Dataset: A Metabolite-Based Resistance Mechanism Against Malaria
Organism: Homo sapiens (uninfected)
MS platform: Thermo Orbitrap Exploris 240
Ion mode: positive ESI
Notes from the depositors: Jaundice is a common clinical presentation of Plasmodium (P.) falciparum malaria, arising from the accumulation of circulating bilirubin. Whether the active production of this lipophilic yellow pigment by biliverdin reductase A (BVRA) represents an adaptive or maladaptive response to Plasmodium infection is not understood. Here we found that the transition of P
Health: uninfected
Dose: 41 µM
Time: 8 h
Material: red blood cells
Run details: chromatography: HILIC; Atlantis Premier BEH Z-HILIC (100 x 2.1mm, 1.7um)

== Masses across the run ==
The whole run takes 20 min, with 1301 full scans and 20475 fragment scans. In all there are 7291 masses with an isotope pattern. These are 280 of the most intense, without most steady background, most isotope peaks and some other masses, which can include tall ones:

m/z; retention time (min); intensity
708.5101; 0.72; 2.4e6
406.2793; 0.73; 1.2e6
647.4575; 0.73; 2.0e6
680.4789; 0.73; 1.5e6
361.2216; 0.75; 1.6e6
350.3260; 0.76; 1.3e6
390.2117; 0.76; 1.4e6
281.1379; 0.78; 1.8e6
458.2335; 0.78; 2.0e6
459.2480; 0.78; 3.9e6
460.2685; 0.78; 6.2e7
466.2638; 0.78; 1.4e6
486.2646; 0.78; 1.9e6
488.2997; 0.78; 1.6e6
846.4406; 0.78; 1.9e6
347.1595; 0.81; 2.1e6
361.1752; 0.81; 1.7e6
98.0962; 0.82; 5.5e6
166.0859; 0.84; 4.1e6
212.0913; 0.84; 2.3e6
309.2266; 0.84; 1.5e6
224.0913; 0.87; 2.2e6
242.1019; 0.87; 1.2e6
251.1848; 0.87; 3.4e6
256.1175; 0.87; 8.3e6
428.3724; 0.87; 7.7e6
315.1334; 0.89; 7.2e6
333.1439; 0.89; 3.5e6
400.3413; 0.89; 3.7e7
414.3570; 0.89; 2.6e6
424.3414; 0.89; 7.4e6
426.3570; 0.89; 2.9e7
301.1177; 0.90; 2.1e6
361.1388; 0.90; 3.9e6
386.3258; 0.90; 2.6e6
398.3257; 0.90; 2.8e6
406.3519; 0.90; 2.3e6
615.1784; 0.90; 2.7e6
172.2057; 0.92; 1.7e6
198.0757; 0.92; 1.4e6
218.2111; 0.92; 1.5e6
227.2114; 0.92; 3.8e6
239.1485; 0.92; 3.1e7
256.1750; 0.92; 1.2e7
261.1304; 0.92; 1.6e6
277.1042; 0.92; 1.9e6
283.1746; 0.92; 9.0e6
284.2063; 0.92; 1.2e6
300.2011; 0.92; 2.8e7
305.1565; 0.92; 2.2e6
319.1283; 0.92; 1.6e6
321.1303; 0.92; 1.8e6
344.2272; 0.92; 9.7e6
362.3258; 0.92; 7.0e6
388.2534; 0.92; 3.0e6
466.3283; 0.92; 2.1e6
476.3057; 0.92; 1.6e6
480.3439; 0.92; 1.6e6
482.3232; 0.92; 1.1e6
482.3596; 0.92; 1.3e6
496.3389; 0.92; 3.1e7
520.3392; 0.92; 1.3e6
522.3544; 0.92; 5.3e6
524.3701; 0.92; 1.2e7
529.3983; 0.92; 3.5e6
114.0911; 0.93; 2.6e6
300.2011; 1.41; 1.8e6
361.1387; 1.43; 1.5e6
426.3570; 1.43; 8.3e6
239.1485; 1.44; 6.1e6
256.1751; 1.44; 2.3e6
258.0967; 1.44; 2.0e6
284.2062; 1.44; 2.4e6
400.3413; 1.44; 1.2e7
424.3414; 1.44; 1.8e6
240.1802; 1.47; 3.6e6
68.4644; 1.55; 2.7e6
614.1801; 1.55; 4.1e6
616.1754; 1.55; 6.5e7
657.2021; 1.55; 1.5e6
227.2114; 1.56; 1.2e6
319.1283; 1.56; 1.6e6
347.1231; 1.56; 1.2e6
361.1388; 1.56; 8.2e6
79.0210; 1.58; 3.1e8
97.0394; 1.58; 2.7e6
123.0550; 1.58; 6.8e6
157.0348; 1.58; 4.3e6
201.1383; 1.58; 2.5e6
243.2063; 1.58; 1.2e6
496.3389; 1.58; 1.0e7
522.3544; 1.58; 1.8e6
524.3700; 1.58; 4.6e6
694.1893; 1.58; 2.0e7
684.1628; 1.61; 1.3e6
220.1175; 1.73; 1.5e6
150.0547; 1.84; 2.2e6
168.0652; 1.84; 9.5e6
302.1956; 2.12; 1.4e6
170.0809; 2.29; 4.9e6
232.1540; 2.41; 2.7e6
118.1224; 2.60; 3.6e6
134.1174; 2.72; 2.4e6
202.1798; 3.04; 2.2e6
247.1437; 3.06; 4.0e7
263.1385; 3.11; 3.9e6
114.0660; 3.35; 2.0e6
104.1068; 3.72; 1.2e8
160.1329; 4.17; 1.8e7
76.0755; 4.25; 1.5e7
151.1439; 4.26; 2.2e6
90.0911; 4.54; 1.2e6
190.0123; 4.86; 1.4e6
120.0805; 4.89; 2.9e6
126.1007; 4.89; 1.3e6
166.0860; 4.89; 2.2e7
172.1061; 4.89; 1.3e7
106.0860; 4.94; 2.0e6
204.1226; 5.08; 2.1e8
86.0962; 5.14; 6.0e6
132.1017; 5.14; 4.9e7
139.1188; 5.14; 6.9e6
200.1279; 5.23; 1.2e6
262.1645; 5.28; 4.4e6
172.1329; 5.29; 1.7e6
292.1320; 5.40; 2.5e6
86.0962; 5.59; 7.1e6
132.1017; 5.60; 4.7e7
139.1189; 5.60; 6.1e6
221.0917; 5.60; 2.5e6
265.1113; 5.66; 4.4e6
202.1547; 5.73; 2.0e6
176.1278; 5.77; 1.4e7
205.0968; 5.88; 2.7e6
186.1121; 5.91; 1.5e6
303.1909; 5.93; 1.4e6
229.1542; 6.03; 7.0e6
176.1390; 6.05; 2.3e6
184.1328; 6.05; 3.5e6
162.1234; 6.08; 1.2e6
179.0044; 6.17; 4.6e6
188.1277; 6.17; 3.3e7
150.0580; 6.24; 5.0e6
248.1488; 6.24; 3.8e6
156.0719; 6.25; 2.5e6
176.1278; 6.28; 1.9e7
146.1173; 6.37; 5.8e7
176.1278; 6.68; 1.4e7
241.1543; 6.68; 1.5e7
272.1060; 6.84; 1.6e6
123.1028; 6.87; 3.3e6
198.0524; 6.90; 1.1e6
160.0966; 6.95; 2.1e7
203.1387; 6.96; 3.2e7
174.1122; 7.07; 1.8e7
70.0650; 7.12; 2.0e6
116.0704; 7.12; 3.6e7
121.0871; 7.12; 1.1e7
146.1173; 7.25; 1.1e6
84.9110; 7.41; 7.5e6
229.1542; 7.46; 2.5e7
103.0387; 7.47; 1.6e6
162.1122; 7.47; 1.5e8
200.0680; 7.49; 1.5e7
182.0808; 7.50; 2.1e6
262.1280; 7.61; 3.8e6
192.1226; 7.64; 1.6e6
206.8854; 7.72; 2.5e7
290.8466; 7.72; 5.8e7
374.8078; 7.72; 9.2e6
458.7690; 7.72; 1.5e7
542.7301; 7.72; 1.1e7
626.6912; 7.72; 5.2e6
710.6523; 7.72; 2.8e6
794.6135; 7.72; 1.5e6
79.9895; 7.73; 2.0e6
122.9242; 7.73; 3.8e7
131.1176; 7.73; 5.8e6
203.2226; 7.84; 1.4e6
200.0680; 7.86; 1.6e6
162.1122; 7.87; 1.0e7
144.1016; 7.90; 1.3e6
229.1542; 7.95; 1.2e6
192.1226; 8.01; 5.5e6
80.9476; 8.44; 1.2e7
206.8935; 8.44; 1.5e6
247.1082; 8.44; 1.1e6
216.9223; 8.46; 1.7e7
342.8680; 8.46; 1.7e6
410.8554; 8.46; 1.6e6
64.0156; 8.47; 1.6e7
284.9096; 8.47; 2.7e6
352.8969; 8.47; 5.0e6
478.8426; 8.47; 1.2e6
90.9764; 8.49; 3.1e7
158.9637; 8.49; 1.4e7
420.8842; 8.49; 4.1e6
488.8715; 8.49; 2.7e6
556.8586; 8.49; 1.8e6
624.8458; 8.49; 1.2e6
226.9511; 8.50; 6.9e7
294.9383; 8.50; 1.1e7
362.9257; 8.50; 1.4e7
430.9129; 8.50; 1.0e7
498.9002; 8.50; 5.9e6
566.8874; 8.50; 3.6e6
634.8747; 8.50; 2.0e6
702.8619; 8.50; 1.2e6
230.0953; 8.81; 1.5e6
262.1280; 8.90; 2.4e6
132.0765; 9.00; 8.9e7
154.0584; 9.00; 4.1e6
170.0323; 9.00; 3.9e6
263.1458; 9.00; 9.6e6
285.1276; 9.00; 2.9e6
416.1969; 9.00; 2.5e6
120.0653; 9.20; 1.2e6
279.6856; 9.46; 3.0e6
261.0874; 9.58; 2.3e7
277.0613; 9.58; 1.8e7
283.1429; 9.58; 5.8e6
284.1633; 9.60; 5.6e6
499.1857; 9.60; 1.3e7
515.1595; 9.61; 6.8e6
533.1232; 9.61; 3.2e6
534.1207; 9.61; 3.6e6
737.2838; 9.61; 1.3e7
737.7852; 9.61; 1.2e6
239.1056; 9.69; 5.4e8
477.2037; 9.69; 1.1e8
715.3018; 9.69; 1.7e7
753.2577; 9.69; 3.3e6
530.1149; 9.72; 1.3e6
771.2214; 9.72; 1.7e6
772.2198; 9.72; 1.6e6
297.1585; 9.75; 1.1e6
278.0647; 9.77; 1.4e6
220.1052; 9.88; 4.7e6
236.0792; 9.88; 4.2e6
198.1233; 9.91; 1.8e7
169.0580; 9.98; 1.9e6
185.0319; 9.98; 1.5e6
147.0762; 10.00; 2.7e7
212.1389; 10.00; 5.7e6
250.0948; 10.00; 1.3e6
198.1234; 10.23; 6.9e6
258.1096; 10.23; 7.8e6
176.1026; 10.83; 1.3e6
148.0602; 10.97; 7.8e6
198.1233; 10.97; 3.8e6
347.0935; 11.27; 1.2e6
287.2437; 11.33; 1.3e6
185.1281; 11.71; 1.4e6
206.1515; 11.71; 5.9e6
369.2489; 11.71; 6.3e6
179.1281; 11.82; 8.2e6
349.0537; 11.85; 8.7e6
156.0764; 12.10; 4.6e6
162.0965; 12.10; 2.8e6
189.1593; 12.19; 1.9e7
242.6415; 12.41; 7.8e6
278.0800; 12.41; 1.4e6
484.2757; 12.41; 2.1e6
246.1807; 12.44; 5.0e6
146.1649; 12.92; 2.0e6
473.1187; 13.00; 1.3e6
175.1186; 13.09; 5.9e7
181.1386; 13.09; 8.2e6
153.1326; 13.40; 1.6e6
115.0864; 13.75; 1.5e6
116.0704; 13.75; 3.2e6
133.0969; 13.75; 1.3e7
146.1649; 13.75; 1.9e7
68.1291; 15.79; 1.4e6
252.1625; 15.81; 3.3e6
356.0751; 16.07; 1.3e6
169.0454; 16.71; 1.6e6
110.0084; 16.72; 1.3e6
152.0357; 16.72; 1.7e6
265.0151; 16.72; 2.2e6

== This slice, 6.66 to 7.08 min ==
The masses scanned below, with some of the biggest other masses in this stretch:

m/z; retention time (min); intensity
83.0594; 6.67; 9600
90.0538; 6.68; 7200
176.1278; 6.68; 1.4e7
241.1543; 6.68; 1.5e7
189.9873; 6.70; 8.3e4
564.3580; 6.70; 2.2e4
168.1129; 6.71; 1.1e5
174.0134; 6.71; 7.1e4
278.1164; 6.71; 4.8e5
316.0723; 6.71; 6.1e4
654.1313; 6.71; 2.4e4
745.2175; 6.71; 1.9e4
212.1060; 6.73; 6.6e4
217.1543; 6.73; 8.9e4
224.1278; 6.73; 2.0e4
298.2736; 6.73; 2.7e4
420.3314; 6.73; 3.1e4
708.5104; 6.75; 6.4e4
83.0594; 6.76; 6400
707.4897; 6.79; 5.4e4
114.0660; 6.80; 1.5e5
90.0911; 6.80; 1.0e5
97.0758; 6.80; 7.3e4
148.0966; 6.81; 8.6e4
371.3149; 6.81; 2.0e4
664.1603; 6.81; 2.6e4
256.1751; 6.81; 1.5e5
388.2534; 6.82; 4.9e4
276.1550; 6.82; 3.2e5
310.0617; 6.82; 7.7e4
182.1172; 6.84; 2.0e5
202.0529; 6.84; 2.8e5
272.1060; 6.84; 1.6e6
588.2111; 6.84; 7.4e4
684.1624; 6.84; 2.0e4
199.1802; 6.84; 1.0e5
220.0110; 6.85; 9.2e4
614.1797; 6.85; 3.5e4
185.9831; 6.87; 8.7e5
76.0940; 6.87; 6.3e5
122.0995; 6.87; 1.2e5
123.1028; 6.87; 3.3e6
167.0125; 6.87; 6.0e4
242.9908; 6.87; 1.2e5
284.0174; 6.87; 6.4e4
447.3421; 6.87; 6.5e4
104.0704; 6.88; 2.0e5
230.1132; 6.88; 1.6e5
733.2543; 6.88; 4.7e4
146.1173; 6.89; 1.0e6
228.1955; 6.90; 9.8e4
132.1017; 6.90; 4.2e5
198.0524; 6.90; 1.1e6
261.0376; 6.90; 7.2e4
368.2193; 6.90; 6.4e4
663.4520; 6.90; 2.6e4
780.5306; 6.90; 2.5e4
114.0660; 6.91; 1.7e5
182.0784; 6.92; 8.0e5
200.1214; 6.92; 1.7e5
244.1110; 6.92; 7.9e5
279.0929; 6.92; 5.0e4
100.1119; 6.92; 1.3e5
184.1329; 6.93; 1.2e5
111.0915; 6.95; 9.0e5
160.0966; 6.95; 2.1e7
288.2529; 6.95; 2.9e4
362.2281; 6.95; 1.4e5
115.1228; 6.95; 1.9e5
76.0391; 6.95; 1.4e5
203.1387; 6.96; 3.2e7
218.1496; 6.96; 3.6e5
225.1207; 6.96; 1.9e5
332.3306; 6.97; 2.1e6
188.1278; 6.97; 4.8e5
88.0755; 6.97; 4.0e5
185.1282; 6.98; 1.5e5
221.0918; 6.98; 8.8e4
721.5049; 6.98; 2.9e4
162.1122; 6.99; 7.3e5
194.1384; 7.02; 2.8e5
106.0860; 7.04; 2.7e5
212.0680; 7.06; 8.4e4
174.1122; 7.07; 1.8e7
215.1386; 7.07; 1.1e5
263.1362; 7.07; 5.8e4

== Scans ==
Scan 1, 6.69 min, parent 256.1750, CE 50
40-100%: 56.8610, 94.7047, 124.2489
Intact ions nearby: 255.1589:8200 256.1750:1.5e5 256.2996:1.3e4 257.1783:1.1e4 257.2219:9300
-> The ion is C10H26NO6+. Another ion of the same compound would help confirm this. Much of the strong signal is not assigned to this ion.

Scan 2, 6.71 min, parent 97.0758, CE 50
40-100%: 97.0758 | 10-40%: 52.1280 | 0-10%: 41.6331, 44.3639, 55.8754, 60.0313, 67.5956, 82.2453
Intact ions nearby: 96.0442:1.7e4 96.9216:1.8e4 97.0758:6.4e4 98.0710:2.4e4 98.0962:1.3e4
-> The ion is C5H9N2+. A better scan would help confirm this.

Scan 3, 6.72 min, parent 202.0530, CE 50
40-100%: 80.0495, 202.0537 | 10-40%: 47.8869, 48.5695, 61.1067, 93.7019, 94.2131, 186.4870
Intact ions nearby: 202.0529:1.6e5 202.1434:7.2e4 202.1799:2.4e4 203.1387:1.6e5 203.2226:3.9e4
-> The ion is C8H12NO3S+. A better scan would help confirm this.

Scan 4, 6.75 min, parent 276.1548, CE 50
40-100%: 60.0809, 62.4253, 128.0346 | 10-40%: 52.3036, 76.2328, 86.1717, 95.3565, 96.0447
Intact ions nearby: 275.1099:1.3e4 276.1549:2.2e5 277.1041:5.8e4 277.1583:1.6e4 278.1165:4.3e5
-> Best ion formula, uncertain: C11H22N3O5+. A better scan would help confirm this.
Fragment ions:
  m/z 128.0346 C5H6NO3+
  m/z 96.0447 C5H6NO+
  m/z 60.0809 C3H10N+

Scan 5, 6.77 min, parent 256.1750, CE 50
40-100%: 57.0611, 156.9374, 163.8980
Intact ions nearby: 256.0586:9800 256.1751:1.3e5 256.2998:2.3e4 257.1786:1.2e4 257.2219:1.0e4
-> Best ion formula, uncertain: C10H26NO6+. Another ion of the same compound would help confirm this. Much of the strong signal is not assigned to this ion.

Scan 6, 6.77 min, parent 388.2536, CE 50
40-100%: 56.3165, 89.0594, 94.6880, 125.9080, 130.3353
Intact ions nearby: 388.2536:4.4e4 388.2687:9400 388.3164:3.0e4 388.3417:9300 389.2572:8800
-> Best ion formula, uncertain: C16H38NO9+. A better scan would help confirm this. Much of the strong signal is not assigned to this ion. The spectrum may be mixed.

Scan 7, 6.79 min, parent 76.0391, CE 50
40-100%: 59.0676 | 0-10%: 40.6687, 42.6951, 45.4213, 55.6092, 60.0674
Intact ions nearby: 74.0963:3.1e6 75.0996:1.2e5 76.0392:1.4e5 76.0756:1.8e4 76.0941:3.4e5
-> Best ion formula, uncertain: C2H6NO2+. A better scan would help confirm this. The spectrum may be mixed.

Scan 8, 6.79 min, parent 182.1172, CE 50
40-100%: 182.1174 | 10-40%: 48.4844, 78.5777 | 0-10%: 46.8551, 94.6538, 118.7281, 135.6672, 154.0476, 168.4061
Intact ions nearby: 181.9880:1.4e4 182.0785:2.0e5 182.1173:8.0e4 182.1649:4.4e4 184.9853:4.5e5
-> Best ion formula, uncertain: C10H16NO2+. A better scan would help confirm this. The spectrum may be mixed.

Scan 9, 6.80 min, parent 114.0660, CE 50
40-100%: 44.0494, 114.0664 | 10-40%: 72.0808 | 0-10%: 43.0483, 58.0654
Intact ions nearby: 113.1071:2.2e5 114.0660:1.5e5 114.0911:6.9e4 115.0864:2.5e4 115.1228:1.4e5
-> Ion C4H8N3O+, likely [M+H]+ of C4H7N3O; structure open.
Fragment ions:
  m/z 114.0664 C4H8N3O+ (precursor)
  m/z 58.0654 C3H8N+ (loss of CN2O)
  m/z 44.0494 C2H6N+ (loss of C2H2N2O)
Candidates for C4H7N3O [M+H]+, with the chance of each:
  Creatinine, CN1CC(=O)NC1=N 37%
  not listed 63%

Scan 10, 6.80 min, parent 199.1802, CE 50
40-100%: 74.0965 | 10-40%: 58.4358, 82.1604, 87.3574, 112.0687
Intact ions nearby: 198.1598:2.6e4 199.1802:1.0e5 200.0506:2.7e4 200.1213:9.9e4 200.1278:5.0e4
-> The ion is C11H23N2O+. A better scan would help confirm this. Much of the strong signal is not assigned to this ion.

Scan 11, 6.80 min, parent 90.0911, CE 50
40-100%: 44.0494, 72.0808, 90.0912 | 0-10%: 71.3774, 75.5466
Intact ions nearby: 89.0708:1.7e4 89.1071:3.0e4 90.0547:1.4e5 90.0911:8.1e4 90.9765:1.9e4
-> Ion C4H12NO+, likely [M+H]+ of C4H11NO; structure open. The spectrum may be mixed.
Fragment ions:
  m/z 90.0912 C4H12NO+ (precursor)
  m/z 72.0808 C4H10N+ (loss of H2O)
  m/z 44.0494 C2H6N+ (loss of C2H6O)
Candidates for C4H11NO [M+H]+, with the chance of each:
  2-(ethylamino)ethanol, CCNCCO 27%
  Dimethylethanolamine, CN(C)CCO 25%
  3-(methylamino)propan-1-ol, CNCCCO 5%
  not listed 43%

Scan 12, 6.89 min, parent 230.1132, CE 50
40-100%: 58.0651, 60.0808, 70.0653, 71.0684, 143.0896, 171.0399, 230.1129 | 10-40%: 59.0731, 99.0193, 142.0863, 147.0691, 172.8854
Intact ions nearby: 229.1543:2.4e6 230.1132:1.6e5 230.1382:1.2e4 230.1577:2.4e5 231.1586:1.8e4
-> Neutral losses: C3H9N to 171.0399. Formula: undetermined. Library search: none. The spectrum may be mixed.

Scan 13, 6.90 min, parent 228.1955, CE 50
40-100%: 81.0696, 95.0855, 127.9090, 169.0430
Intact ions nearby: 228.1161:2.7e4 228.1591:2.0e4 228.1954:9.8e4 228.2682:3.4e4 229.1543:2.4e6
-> The ion is C13H26NO2+. The spectrum may be mixed.
Fragment ions:
  m/z 95.0855 C7H11+
  m/z 81.0696 C6H9+

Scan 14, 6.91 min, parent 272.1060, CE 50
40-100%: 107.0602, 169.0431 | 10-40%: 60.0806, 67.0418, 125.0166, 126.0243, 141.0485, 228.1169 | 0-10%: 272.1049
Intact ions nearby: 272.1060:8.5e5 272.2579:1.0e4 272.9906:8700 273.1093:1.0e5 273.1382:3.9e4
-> The ion is C11H18N3O3S+. Likely class: Carboxylic acids and derivatives.
Fragment ions:
  m/z 272.1049 C11H18N3O3S+ (precursor)
  m/z 228.1169 C10H18N3OS+ (loss of CO2)
  m/z 169.0431 C7H9N2OS+
  m/z 141.0485 C6H9N2S+
  m/z 126.0243 C5H6N2S+•
  m/z 125.0166 C5H5N2S+
  m/z 107.0602 C6H7N2+
  m/z 60.0806 C3H10N+

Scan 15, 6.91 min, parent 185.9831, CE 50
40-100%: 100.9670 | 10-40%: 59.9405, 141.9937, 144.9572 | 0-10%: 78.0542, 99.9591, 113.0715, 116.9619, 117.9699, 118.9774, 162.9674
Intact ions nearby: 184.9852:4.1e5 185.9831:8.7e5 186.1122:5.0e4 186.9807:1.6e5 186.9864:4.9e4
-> Reads as inorganic or metal-containing ion.

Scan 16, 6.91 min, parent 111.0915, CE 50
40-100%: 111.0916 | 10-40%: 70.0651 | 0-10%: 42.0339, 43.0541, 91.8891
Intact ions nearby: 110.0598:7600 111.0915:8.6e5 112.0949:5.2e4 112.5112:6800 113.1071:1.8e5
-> The ion is C6H11N2+.
Fragment ions:
  m/z 111.0916 C6H11N2+ (precursor)
  m/z 70.0651 C4H8N+ (loss of C2H3N)
  m/z 43.0541 C3H7+ (loss of C3H4N2)
  m/z 42.0339 C2H4N+ (loss of C4H7N)

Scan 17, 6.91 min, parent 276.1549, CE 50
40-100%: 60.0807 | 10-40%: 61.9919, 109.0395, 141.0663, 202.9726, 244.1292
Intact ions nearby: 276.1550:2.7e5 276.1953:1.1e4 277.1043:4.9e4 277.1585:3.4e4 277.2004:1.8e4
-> Best ion formula, uncertain: C11H22N3O5+.
Fragment ions:
  m/z 244.1292 C10H18N3O4+ (loss of CH4O)
  m/z 141.0663 C6H9N2O2+
  m/z 109.0395 C5H5N2O+
  m/z 60.0807 C3H10N+

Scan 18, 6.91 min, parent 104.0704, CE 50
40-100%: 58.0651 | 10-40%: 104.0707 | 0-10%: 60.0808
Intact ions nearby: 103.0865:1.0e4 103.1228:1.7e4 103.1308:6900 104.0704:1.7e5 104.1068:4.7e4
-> Ion C4H10NO2+, likely [M+H]+ of C4H9NO2; structure open.
Fragment ions:
  m/z 104.0707 C4H10NO2+ (precursor)
  m/z 60.0808 C3H10N+ (loss of CO2)
  m/z 58.0651 C3H8N+ (loss of CH2O2)
Candidates for C4H9NO2 [M+H]+, with the chance of each:
  2-aminobutyric acid, CCC(N)C(=O)O 28%
  Dimethylglycine, CN(C)CC(=O)O 4%
  N-Ethylglycine, CCNCC(=O)O 3%
  not listed 65%

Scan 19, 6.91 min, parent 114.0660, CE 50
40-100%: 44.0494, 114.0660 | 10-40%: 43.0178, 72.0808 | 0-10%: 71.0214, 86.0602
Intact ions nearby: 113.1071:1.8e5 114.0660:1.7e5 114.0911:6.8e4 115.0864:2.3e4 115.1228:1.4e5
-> Likely Creatinine, CN1CC(=O)NC1=N (C4H7N3O, [M+H]+).
Fragment ions:
  m/z 114.0660 C4H8N3O+ (precursor)
  m/z 44.0494 C2H6N+ (loss of C2H2N2O)
  m/z 43.0178 C2H3O+ (loss of C2H5N3)
Candidates for C4H7N3O [M+H]+, with the chance of each:
  Creatinine, CN1CC(=O)NC1=N 86%
  not listed 14%

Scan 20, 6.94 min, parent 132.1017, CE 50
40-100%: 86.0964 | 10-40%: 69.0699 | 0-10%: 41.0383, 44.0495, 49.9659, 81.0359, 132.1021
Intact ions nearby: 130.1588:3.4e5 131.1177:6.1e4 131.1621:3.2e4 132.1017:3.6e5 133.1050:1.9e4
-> The ion is C6H14NO2+. May be an in-source fragment.
Fragment ions:
  m/z 132.1021 C6H14NO2+ (precursor)
  m/z 86.0964 C5H12N+ (loss of CH2O2)
  m/z 69.0699 C5H9+ (loss of CH5NO2)
  m/z 44.0495 C2H6N+ (loss of C4H8O2)

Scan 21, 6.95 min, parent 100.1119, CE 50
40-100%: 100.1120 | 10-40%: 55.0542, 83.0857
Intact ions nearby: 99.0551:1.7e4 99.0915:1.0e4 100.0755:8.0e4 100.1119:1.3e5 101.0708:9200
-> The ion is C6H14N+.
Fragment ions:
  m/z 100.1120 C6H14N+ (precursor)
  m/z 83.0857 C6H11+ (loss of NH3)
  m/z 55.0542 C4H7+ (loss of C2H7N)

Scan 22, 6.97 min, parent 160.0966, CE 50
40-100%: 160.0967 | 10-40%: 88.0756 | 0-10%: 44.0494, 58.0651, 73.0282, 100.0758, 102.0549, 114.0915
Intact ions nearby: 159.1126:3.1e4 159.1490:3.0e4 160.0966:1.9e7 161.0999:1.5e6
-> The ion is C7H14NO3+.
Fragment ions:
  m/z 160.0967 C7H14NO3+ (precursor)
  m/z 102.0549 C4H8NO2+ (loss of C3H6O)
  m/z 88.0756 C4H10NO+ (loss of C3H4O2)
  m/z 58.0651 C3H8N+
  m/z 44.0494 C2H6N+

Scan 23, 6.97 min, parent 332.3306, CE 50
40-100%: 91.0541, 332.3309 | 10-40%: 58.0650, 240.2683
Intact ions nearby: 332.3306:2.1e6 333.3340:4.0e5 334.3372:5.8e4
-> [M]+ of C23H42N: Benzyl-dimethyl-tetradecylammonium, CCCCCCCCCCCCCC[N+](C)(C)Cc1ccccc1, or an isomer much like it.
Fragment ions:
  m/z 332.3309 C23H42N+ (precursor)
  m/z 240.2683 C16H34N+ (loss of C7H8)
  m/z 91.0541 C7H7+
  m/z 58.0650 C3H8N+

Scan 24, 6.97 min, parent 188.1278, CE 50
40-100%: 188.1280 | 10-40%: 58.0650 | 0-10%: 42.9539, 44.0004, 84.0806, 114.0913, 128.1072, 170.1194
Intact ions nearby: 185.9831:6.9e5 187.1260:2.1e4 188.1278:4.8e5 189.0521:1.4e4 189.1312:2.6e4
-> The ion is C9H18NO3+.
Fragment ions:
  m/z 188.1280 C9H18NO3+ (precursor)
  m/z 128.1072 C7H14NO+ (loss of C2H4O2)
  m/z 114.0913 C6H12NO+ (loss of C3H6O2)
  m/z 84.0806 C5H10N+
  m/z 58.0650 C3H8N+
Candidates for C9H18NO3 [M]+, with the chance of each:
  CC(=O)OC1CC[N+](C)(C)CCO1 (in silico) 11%
  COC(=O)C1(O)CC[N+](C)(C)CC1 (in silico) 4%
  not listed 85%

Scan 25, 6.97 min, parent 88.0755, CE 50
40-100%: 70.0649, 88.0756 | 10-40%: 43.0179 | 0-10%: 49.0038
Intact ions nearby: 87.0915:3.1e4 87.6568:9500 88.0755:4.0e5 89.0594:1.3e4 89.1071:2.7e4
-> The ion is C4H10NO+. May be an in-source fragment.
Fragment ions:
  m/z 88.0756 C4H10NO+ (precursor)
  m/z 70.0649 C4H8N+ (loss of H2O)
  m/z 43.0179 C2H3O+ (loss of C2H7N)

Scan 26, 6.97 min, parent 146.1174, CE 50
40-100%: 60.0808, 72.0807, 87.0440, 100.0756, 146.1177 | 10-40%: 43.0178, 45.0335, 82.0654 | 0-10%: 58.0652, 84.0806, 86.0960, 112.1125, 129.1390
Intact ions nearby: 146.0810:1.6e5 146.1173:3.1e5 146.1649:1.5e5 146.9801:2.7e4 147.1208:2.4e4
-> The ion is C7H16NO2+.
Fragment ions:
  m/z 146.1177 C7H16NO2+ (precursor)
  m/z 100.0756 C5H10NO+ (loss of C2H6O)
  m/z 87.0440 C4H7O2+ (loss of C3H9N)
  m/z 86.0960 C5H12N+ (loss of C2H4O2)
  m/z 84.0806 C5H10N+ (loss of C2H6O2)
  m/z 82.0654 C5H8N+
  m/z 72.0807 C4H10N+ (loss of C3H6O2)
  m/z 60.0808 C3H10N+ (loss of C4H6O2)
  m/z 58.0652 C3H8N+ (loss of C4H8O2)
  m/z 45.0335 C2H5O+
  m/z 43.0178 C2H3O+
Candidates for C7H16NO2 [M]+, with the chance of each:
  1-carboxypropan-2-yl(trimethyl)azanium, CC(CC(=O)O)[N+](C)(C)C 13%
  2-carboxypropyl(trimethyl)azanium, CC(C[N+](C)(C)C)C(=O)O 5%
  Deoxycarnitine, C[N+](C)(C)CCCC(=O)O 5%
  (2-hydroxy-3-oxobutyl)-trimethylazanium, CC(=O)C(O)C[N+](C)(C)C 4%
  1-acetyloxyethyl(trimethyl)azanium, CC(=O)OC(C)[N+](C)(C)C 4%
  not listed 69%

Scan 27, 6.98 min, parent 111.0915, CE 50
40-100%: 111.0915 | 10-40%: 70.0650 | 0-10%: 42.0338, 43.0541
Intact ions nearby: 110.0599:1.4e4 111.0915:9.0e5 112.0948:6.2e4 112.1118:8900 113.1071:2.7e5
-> The ion is C6H11N2+.
Fragment ions:
  m/z 111.0915 C6H11N2+ (precursor)
  m/z 70.0650 C4H8N+ (loss of C2H3N)
  m/z 42.0338 C2H4N+ (loss of C4H7N)

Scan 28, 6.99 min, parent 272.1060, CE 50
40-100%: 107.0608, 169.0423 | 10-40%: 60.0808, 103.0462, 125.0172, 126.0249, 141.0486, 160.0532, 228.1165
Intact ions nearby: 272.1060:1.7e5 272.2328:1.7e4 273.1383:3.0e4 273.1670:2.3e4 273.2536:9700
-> The ion is C11H18N3O3S+. Likely class: Carboxylic acids and derivatives.
Fragment ions:
  m/z 228.1165 C10H18N3OS+ (loss of CO2)
  m/z 169.0423 C7H9N2OS+
  m/z 160.0532 C5H10N3OS+
  m/z 141.0486 C6H9N2S+
  m/z 126.0249 C5H6N2S+•
  m/z 125.0172 C5H5N2S+
  m/z 107.0608 C6H7N2+
  m/z 60.0808 C3H10N+

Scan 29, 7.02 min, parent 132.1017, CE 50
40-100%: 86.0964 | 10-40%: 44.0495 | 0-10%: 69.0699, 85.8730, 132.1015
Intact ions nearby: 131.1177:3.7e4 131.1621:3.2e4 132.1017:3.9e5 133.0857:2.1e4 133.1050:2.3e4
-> The ion is C6H14NO2+. Likely class: Carboxylic acids and derivatives. May be an in-source fragment.
Fragment ions:
  m/z 132.1015 C6H14NO2+ (precursor)
  m/z 86.0964 C5H12N+ (loss of CH2O2)
  m/z 69.0699 C5H9+ (loss of CH5NO2)
  m/z 44.0495 C2H6N+ (loss of C4H8O2)

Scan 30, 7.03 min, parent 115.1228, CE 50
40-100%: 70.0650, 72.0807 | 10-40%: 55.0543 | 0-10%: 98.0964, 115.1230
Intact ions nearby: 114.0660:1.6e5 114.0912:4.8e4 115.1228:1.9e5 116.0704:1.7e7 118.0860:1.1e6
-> Ion C6H15N2+, likely [M+H]+ of C6H14N2; structure open. Likely class: Organonitrogen compounds.
Fragment ions:
  m/z 115.1230 C6H15N2+ (precursor)
  m/z 98.0964 C6H12N+ (loss of NH3)
  m/z 72.0807 C4H10N+ (loss of C2H5N)
  m/z 70.0650 C4H8N+ (loss of C2H7N)
  m/z 55.0543 C4H7+ (loss of C2H8N2)

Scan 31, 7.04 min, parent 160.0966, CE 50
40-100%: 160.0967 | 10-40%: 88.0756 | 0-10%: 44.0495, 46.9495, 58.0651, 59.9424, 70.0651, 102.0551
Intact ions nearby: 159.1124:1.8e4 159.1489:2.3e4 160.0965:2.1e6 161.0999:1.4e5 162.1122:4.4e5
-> The ion is C7H14NO3+.
Fragment ions:
  m/z 160.0967 C7H14NO3+ (precursor)
  m/z 102.0551 C4H8NO2+ (loss of C3H6O)
  m/z 88.0756 C4H10NO+ (loss of C3H4O2)
  m/z 70.0651 C4H8N+ (loss of C3H6O3)
  m/z 58.0651 C3H8N+
  m/z 44.0495 C2H6N+

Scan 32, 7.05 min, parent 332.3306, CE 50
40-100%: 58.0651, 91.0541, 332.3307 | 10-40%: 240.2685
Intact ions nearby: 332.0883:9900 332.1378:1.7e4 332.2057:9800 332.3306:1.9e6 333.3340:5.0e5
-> The ion is C23H42N+.
Fragment ions:
  m/z 332.3307 C23H42N+ (precursor)
  m/z 240.2685 C16H34N+ (loss of C7H8)
  m/z 91.0541 C7H7+
  m/z 58.0651 C3H8N+

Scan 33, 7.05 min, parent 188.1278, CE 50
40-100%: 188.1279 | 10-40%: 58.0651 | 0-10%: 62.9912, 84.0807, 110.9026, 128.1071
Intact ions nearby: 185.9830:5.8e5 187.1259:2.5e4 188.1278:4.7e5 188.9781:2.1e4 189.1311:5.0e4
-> Ion C9H18NO3+, likely [M+H]+ of C9H17NO3; structure open.
Fragment ions:
  m/z 188.1279 C9H18NO3+ (precursor)
  m/z 128.1071 C7H14NO+ (loss of C2H4O2)
  m/z 84.0807 C5H10N+
  m/z 58.0651 C3H8N+

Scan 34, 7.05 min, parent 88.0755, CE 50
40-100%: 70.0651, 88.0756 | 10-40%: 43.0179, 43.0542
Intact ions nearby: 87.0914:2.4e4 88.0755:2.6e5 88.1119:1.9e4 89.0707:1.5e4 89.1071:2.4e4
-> The ion is C4H10NO+. May be an in-source fragment.
Fragment ions:
  m/z 88.0756 C4H10NO+ (precursor)
  m/z 70.0651 C4H8N+ (loss of H2O)
  m/z 43.0542 C3H7+ (loss of CH3NO)
  m/z 43.0179 C2H3O+ (loss of C2H7N)

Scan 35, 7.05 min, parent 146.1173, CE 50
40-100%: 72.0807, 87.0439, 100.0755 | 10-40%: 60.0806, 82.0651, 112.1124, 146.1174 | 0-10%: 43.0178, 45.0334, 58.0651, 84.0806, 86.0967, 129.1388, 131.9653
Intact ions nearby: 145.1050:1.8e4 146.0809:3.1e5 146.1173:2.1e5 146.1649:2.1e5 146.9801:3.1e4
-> The ion is C7H16NO2+.
Fragment ions:
  m/z 146.1174 C7H16NO2+ (precursor)
  m/z 100.0755 C5H10NO+ (loss of C2H6O)
  m/z 87.0439 C4H7O2+ (loss of C3H9N)
  m/z 86.0967 C5H12N+ (loss of C2H4O2)
  m/z 84.0806 C5H10N+ (loss of C2H6O2)
  m/z 82.0651 C5H8N+
  m/z 72.0807 C4H10N+ (loss of C3H6O2)
  m/z 60.0806 C3H10N+ (loss of C4H6O2)
  m/z 58.0651 C3H8N+ (loss of C4H8O2)
  m/z 45.0334 C2H5O+
  m/z 43.0178 C2H3O+

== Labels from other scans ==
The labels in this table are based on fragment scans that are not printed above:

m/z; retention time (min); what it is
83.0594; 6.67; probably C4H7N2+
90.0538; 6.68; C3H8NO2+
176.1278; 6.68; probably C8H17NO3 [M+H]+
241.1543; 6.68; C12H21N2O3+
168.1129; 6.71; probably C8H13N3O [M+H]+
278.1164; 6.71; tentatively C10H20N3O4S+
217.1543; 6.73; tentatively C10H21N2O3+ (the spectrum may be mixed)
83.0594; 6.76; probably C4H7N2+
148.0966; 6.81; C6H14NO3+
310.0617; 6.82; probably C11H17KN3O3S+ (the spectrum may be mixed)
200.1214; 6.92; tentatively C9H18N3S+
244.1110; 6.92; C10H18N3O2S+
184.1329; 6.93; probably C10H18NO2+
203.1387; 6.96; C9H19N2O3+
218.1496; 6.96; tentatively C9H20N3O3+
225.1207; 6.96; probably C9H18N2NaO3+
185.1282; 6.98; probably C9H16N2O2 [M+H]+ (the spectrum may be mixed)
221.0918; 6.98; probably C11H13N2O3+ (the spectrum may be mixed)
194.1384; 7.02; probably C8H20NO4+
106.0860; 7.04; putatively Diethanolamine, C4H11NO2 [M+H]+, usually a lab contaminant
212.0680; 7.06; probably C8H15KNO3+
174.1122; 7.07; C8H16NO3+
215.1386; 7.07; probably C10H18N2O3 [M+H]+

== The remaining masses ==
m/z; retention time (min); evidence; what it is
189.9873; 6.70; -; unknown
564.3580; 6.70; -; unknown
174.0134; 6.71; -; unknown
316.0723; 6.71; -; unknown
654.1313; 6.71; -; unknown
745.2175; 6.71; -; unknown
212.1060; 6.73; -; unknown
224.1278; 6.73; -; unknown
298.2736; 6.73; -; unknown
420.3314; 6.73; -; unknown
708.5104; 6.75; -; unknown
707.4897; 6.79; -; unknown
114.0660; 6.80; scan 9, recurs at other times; probably C4H7N3O [M+H]+ (perhaps background, or a peak's tail)
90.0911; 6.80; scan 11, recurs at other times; probably C4H11NO [M+H]+ (the spectrum may be mixed) (perhaps background, or a peak's tail)
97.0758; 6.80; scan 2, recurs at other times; probably C5H9N2+ (perhaps background, or a peak's tail)
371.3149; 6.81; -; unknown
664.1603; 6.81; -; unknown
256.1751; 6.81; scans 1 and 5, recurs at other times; probably C10H26NO6+ (the spectrum may be mixed) (perhaps background, or a peak's tail)
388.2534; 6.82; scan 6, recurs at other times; tentatively C16H38NO9+ (the spectrum may be mixed) (perhaps background, or a peak's tail)
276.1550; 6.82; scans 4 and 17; tentatively C11H22N3O5+
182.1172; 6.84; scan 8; tentatively C10H16NO2+ (the spectrum may be mixed)
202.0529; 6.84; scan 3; probably C8H12NO3S+
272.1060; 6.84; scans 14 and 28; C11H18N3O3S+
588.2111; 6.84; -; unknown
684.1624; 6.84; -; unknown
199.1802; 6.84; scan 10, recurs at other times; probably C11H23N2O+ (the spectrum may be mixed) (perhaps background, or a peak's tail)
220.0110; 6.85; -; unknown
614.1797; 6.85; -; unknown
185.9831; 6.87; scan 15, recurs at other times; probably an inorganic or metal-containing ion (perhaps background, or a peak's tail)
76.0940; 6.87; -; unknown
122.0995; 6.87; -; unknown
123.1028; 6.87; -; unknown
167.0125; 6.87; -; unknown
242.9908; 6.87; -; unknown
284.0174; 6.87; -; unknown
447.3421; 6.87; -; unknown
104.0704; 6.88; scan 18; probably C4H9NO2 [M+H]+
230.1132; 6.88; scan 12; unknown
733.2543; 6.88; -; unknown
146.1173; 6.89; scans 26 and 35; C7H16NO2+
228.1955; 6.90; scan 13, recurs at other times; C13H26NO2+ (the spectrum may be mixed) (perhaps background, or a peak's tail)
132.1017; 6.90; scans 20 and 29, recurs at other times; C6H14NO2+ (perhaps background, or a peak's tail)
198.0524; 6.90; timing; probably [M+K]+ of the molecule that gives 160.0966 (C7H13NO3)
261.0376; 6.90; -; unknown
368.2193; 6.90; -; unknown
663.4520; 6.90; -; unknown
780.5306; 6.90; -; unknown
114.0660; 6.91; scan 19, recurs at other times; likely Creatinine, C4H7N3O [M+H]+ (perhaps background, or a peak's tail)
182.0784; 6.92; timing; probably [M+Na]+ of the molecule that gives 160.0966 (C7H13NO3)
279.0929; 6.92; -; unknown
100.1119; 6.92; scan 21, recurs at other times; C6H14N+ (perhaps background, or a peak's tail)
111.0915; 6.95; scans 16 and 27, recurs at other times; C6H11N2+ (perhaps background, or a peak's tail)
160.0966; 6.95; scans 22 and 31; C7H14NO3+, which with 182.0784 and 198.0524 fits [M+H]+ of C7H13NO3
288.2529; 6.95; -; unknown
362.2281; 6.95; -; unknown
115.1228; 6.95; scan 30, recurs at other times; probably C6H14N2 [M+H]+ (perhaps background, or a peak's tail)
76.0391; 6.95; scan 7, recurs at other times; tentatively C2H6NO2+ (the spectrum may be mixed) (perhaps background, or a peak's tail)
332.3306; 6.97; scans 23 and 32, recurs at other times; Benzyl-dimethyl-tetradecylammonium or an isomer, C23H42N [M]+, usually a lab contaminant (perhaps background, or a peak's tail)
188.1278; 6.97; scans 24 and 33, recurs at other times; probably C9H17NO3 [M+H]+ (perhaps background, or a peak's tail)
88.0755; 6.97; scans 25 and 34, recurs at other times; C4H10NO+ (perhaps background, or a peak's tail)
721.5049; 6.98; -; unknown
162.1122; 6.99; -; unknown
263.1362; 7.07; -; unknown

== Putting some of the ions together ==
- At 6.95 min, 3 masses probably come from one molecule, C7H13NO3: 160.0966 [M+H]+, 182.0784 [M+Na]+ and 198.0524 [M+K]+.